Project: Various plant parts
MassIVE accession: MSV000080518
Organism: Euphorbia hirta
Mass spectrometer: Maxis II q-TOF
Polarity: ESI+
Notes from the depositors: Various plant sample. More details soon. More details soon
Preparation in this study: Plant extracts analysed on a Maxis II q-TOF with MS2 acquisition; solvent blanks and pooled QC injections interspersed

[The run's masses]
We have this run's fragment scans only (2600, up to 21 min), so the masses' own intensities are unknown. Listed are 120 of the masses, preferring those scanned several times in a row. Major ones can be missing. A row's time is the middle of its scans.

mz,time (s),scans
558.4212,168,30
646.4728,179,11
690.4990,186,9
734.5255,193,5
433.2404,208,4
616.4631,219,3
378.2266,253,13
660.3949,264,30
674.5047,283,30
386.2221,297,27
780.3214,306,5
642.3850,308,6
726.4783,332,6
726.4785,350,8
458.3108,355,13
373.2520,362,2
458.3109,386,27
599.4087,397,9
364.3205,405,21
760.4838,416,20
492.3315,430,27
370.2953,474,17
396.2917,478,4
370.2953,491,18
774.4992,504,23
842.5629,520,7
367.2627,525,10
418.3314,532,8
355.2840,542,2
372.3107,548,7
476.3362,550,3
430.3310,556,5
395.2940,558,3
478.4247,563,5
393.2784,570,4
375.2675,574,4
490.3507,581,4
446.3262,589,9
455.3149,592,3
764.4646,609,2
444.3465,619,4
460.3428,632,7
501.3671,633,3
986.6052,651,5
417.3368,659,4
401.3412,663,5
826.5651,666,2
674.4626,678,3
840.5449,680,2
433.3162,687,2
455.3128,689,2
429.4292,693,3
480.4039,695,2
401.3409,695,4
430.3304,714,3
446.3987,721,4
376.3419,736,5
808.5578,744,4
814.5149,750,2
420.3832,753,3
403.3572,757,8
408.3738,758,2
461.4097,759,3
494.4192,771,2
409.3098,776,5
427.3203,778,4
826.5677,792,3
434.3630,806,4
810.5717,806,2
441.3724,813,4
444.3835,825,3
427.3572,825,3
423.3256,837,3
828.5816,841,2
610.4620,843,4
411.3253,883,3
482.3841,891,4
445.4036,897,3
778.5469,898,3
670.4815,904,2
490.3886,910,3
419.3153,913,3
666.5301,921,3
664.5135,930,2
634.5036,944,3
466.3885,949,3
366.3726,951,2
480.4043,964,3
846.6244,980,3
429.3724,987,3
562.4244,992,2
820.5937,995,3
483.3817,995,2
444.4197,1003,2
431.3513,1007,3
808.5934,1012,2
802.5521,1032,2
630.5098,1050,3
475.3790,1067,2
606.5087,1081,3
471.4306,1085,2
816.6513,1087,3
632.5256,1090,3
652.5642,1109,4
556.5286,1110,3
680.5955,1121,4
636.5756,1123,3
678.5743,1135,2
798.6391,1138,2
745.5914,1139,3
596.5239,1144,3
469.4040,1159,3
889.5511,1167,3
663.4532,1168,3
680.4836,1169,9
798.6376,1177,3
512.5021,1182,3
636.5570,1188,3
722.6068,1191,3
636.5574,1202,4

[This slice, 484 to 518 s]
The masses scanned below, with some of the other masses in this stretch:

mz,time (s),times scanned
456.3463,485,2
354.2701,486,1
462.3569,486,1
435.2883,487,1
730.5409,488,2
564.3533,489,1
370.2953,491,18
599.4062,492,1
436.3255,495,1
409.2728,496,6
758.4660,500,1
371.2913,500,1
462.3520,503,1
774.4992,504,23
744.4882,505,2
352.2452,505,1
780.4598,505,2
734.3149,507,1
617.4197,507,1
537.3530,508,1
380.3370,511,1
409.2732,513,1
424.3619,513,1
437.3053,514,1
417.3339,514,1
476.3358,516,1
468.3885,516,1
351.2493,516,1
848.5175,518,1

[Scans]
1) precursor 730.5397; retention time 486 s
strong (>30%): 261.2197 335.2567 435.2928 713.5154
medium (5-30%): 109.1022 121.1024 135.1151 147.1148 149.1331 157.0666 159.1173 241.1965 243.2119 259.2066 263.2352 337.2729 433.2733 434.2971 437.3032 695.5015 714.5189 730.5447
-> Neutral losses: H2O + NH3 to 695.5015.

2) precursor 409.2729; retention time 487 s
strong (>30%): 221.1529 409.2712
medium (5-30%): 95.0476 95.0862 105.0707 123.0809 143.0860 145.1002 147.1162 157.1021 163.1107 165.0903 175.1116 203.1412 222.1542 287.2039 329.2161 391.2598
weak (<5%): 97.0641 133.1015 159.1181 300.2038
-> Composition C27H37O3+; not identified further.
Peak assignments: 95.0862 C7H11+ | 97.0641 C6H9O+ | 123.0809 C8H11O+ | 143.0860 C11H11+ | 145.1002 C11H13+ | 147.1162 C11H15+ | 163.1107 C11H15O+ | 165.0903 C10H13O2+ | 175.1116 C12H15O+ | 221.1529 C14H21O2+ (C13H16O lost) | 409.2712 C27H37O3+ precursor

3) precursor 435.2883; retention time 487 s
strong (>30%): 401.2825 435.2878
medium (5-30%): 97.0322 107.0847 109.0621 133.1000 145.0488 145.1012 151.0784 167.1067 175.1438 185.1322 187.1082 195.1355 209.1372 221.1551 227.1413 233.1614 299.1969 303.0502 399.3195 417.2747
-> Ion formula probably C29H39O3+.

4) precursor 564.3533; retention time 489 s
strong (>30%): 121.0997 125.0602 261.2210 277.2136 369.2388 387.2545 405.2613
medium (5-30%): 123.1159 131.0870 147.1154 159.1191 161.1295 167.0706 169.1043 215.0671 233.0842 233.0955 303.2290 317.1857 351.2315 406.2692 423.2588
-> Not annotated.

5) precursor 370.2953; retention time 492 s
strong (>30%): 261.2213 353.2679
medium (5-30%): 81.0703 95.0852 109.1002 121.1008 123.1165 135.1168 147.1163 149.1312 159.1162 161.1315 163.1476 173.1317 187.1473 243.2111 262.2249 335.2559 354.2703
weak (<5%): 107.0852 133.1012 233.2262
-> Composition C21H40NO4+; not identified further.
Peak assignments: 81.0703 C6H9+ | 95.0852 C7H11+ | 107.0852 C8H11+ | 109.1002 C8H13+ | 147.1163 C11H15+ | 159.1162 C12H15+ | 163.1476 C12H19+ | 173.1317 C13H17+ | 187.1473 C14H19+ | 233.2262 C17H29+ (C4H11NO4 lost) | 243.2111 C18H27+ | 261.2213 C18H29O+ | 335.2559 C21H35O3+ (H2O + NH3 lost) | 353.2679 C21H37O4+ (NH3 lost)

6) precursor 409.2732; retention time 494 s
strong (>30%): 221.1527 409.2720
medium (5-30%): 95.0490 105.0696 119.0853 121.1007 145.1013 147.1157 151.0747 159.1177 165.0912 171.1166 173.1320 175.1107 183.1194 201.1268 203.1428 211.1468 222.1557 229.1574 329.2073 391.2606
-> Composition C27H37O3+; not identified further.
Peak assignments: 95.0490 C6H7O+ | 105.0696 C8H9+ | 119.0853 C9H11+ | 145.1013 C11H13+ | 147.1157 C11H15+ | 151.0747 C9H11O2+ | 165.0912 C10H13O2+ | 171.1166 C13H15+ | 173.1320 C13H17+ | 175.1107 C12H15O+ | 201.1268 C14H17O+ | 203.1428 C14H19O+ | 211.1468 C16H19+ (C11H18O3 lost) | 221.1527 C14H21O2+ (C13H16O lost) | 229.1574 C16H21O+ (C11H16O2 lost) | 391.2606 C27H35O2+ (H2O lost) | 409.2720 C27H37O3+ precursor

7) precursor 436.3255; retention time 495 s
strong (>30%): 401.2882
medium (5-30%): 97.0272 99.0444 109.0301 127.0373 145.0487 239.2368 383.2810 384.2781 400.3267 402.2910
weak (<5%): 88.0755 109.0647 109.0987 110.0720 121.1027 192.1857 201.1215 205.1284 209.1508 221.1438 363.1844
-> Neutral losses: H2O + NH3 to 401.2882. Small ions: 99.0444 C5H7O2+. Formula candidates: C22H46NO7+, score 0.23.

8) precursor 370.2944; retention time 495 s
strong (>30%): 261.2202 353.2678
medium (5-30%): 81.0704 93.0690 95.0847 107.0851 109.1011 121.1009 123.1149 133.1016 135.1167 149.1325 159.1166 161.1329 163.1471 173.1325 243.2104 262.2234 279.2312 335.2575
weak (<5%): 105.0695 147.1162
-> Likely formula C21H36O4 ([M+NH4]+, ion C21H40NO4+).
Peak assignments: 81.0704 C6H9+ | 93.0690 C7H9+ | 95.0847 C7H11+ | 105.0695 C8H9+ | 107.0851 C8H11+ | 109.1011 C8H13+ | 147.1162 C11H15+ | 159.1166 C12H15+ | 163.1471 C12H19+ | 173.1325 C13H17+ | 243.2104 C18H27+ | 261.2202 C18H29O+ | 279.2312 C18H31O2+ (C3H9NO2 lost) | 335.2575 C21H35O3+ (H2O + NH3 lost) | 353.2678 C21H37O4+ (NH3 lost)

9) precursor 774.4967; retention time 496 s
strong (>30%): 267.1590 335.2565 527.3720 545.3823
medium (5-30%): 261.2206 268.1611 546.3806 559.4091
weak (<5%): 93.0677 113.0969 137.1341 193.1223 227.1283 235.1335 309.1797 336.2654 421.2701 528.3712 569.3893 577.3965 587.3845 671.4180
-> Ion formula probably C40H72NO13+.

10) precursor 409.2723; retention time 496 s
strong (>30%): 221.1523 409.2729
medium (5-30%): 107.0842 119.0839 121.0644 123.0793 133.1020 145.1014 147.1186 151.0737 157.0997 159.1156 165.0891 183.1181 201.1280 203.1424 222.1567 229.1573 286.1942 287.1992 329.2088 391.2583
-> Small ions: 145.1014 C11H13+, 121.0644 C8H9O+.

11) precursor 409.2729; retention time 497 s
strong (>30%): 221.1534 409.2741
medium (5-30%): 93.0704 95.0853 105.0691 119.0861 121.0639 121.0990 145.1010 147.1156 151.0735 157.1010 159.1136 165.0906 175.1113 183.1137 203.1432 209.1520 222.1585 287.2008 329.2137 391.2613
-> Composition C27H37O3+; not identified further.
Peak assignments: 93.0704 C7H9+ | 95.0853 C7H11+ | 105.0691 C8H9+ | 119.0861 C9H11+ | 121.0639 C8H9O+ | 145.1010 C11H13+ | 147.1156 C11H15+ | 157.1010 C12H13+ | 165.0906 C10H13O2+ | 175.1113 C12H15O+ | 203.1432 C14H19O+ | 221.1534 C14H21O2+ (C13H16O lost) | 287.2008 C19H27O2+ (C8H10O lost) | 391.2613 C27H35O2+ (H2O lost) | 409.2741 C27H37O3+ precursor

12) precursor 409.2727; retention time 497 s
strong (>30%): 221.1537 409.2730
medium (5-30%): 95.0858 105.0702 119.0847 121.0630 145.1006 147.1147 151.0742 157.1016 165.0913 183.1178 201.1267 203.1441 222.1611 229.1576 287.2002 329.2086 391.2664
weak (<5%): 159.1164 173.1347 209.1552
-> Composition C27H37O3+; not identified further.
Peak assignments: 95.0858 C7H11+ | 105.0702 C8H9+ | 119.0847 C9H11+ | 145.1006 C11H13+ | 151.0742 C9H11O2+ | 157.1016 C12H13+ | 159.1164 C12H15+ | 165.0913 C10H13O2+ | 201.1267 C14H17O+ | 221.1537 C14H21O2+ (C13H16O lost) | 229.1576 C16H21O+ (C11H16O2 lost) | 287.2002 C19H27O2+ (C8H10O lost) | 409.2730 C27H37O3+ precursor

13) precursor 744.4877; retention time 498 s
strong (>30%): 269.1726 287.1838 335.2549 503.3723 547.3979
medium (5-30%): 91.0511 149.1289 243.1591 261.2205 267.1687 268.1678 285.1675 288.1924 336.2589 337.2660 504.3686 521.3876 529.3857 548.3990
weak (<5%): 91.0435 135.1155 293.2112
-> Ion formula probably C37H71NNaO12+. Another ion of the same compound would help confirm this.
Peak assignments: 243.1591 C13H23O4+ | 261.2205 C18H29O+ | 269.1726 C13H26NaO4+ | 285.1675 C13H26NaO5+ | 287.1838 C15H27O5+ | 288.1924 C16H27NNaO2+ | 293.2112 C18H29O3+ | 335.2549 C19H36NaO3+

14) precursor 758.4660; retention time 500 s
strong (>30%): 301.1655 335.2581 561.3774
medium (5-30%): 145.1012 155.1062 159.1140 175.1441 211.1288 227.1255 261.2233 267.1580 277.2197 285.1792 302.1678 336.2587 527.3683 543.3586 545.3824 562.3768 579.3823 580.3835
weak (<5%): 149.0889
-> Small ions: 155.1062 C9H15O2+, 145.1012 C11H13+.

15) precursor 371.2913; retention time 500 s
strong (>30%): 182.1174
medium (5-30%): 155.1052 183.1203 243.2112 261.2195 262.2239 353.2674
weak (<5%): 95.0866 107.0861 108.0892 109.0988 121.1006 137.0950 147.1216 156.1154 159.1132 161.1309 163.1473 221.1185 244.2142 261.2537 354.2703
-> Ion formula probably C20H39N2O4+. This scan alone may not settle the call.
Peak assignments: 163.1473 C12H19+ | 182.1174 C10H16NO2+ (C10H23NO2 lost) | 243.2112 C18H27+

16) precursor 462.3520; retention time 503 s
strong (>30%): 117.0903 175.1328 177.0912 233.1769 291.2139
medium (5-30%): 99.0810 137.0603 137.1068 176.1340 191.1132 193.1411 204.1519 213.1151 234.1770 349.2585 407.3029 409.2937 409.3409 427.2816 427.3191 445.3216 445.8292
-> Small ions: 137.1068 C8H13N2+. Formula candidates: C23H48N3O6+, score 0.09.

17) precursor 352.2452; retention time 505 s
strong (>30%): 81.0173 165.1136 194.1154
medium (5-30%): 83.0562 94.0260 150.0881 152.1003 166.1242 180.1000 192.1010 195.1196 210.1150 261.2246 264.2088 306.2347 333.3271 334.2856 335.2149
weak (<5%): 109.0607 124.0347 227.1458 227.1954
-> Ion formula probably C18H35NNaO4+. Another ion of the same compound would help confirm this.
Peak assignments: 94.0260 C3H5NNaO+ | 150.0881 C7H13NNaO+ | 165.1136 C10H15NO+• | 180.1000 C8H15NNaO2+ (C10H20O2 lost) | 194.1154 C9H17NNaO2+ (C9H18O2 lost)

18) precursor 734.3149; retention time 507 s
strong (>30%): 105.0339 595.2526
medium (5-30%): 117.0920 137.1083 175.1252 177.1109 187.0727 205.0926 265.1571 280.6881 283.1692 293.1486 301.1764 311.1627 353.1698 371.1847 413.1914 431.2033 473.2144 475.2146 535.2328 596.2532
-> Likely formula C40H44O12 ([M+NH4]+, ion C40H48NO12+).
Peak assignments: 105.0339 C7H5O+ | 177.1109 C8H17O4+ | 265.1571 C19H21O+ | 283.1692 C19H23O2+ | 311.1627 C20H23O3+ | 371.1847 C22H27O5+ | 473.2144 C26H33O8+ | 475.2146 C22H35O11+ | 535.2328 C31H35O8+ (C9H13NO4 lost) | 595.2526 C33H39O10+ (C7H9NO2 lost)

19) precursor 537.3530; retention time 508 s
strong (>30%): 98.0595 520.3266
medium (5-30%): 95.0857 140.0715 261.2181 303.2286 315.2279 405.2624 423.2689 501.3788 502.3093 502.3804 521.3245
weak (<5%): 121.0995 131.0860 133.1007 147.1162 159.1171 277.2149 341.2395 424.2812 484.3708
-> Ion formula probably C29H49N2O7+.
Peak assignments: 95.0857 C7H11+ | 98.0595 C5H8NO+ | 131.0860 C10H11+ | 147.1162 C11H15+ | 277.2149 C18H29O2+ | 315.2279 C16H31N2O4+ | 405.2624 C24H37O5+ (C5H12N2O2 lost) | 520.3266 C29H46NO7+ (NH3 lost)

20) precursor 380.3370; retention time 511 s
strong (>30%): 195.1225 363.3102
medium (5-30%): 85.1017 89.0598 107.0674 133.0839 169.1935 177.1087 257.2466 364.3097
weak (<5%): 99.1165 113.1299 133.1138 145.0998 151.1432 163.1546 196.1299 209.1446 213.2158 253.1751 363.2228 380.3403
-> Likely 3,6,9,12-Tetraoxatetracosan-1-ol, CCCCCCCCCCCCOCCOCCOCCOCCO or a close isomer (C20H42O5, [M+NH4]+). Class: Organooxygen compounds. This scan alone may not settle the call.
Peak assignments: 85.1017 C6H13+ | 195.1225 C8H19O5+ (C12H27N lost) | 363.3102 C20H43O5+ (NH3 lost) | 380.3403 C20H46NO5+ precursor

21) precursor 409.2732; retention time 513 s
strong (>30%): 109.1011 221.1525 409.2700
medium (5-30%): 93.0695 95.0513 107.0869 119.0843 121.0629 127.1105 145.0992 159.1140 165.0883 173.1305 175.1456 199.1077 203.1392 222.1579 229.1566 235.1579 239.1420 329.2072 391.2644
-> Composition C27H37O3+; not identified further. Class: Prenol lipids.
Peak assignments: 93.0695 C7H9+ | 109.1011 C8H13+ | 119.0843 C9H11+ | 127.1105 C8H15O+ | 221.1525 C14H21O2+ (C13H16O lost) | 239.1420 C17H19O+ (C10H18O2 lost) | 409.2700 C27H37O3+ precursor

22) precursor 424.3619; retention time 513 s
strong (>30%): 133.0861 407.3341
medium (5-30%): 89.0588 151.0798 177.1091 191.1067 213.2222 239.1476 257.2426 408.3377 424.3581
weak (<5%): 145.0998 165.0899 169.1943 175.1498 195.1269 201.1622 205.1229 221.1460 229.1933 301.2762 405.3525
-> Likely Laureth-5, CCCCCCCCCCCCOCCOCCOCCOCCOCCO or a close isomer (C22H46O6, [M+NH4]+). Class: Organooxygen compounds.
Ranked candidates for C22H46O6 [M+NH4]+: 0.39 Laureth-5, CCCCCCCCCCCCOCCOCCOCCOCCOCCO | 0.03 CCCCCCCCC(C)CCOCCOCCOCCOCCOCCO | 0.58 none of these
Peak assignments: 169.1943 C12H25+ | 239.1476 C10H23O6+ (C12H27N lost) | 407.3341 C22H47O6+ (NH3 lost) | 424.3581 C22H50NO6+ precursor

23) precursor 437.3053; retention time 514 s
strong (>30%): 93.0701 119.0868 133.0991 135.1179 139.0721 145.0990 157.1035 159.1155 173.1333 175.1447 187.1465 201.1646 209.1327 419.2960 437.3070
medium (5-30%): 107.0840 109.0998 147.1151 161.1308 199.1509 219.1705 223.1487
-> Small ions: 93.0701 C7H9+.

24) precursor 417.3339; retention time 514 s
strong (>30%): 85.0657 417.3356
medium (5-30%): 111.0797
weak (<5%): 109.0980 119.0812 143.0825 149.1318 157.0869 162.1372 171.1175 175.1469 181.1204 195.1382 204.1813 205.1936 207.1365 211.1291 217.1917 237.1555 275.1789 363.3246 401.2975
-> Ion formula probably C27H45O3+. This scan alone may not settle the call.

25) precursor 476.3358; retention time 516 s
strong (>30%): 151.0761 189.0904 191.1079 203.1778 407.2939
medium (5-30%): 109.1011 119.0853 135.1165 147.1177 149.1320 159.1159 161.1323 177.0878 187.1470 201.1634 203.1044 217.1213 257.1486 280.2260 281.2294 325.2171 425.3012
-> Ion formula probably C28H46NO5+.

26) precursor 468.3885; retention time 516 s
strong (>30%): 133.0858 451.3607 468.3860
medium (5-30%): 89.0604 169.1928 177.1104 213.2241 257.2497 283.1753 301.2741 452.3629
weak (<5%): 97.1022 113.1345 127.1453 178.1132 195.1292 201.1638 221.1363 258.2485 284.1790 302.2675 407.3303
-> Ion formula probably C24H54NO7+. This spectrum alone may not be enough to confirm it.
Peak assignments: 283.1753 C12H27O7+ (C12H27N lost) | 451.3607 C24H51O7+ (NH3 lost) | 468.3860 C24H54NO7+ precursor

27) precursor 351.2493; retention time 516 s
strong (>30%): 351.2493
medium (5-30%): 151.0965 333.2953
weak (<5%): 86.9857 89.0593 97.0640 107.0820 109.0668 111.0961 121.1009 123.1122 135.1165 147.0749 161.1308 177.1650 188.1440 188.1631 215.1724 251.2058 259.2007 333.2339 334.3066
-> Small ions: 89.0593 C4H9O2+.

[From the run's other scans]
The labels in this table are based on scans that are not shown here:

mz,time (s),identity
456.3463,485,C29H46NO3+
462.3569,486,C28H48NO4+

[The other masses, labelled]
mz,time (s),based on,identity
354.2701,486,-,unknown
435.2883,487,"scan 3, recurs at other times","tentatively C29H39O3+ (perhaps background, or a peak's tail)"
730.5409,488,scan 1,unknown
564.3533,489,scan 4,unknown
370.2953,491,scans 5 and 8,probably C21H36O4 [M+NH4]+
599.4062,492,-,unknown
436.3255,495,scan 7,unknown
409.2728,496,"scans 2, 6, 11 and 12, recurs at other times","C27H37O3+ (perhaps background, or a peak's tail)"
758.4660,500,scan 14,unknown
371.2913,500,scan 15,tentatively C20H39N2O4+
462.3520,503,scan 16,unknown
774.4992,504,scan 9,tentatively C40H72NO13+
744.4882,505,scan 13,tentatively C37H71NNaO12+
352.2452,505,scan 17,tentatively C18H35NNaO4+
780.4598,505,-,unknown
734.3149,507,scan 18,probably C40H44O12 [M+NH4]+
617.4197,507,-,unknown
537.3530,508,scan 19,tentatively C29H49N2O7+
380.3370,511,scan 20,"likely 3,6,9,12-Tetraoxatetracosan-1-ol or an isomer, C20H42O5 [M+NH4]+, usually a lab contaminant"
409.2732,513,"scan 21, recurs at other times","C27H37O3+ (perhaps background, or a peak's tail)"
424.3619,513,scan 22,"likely Laureth-5 or an isomer, C22H46O6 [M+NH4]+, usually a lab contaminant"
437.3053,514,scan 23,unknown
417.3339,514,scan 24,tentatively C27H45O3+
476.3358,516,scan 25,tentatively C28H46NO5+
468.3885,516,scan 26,tentatively C24H54NO7+
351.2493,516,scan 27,unknown
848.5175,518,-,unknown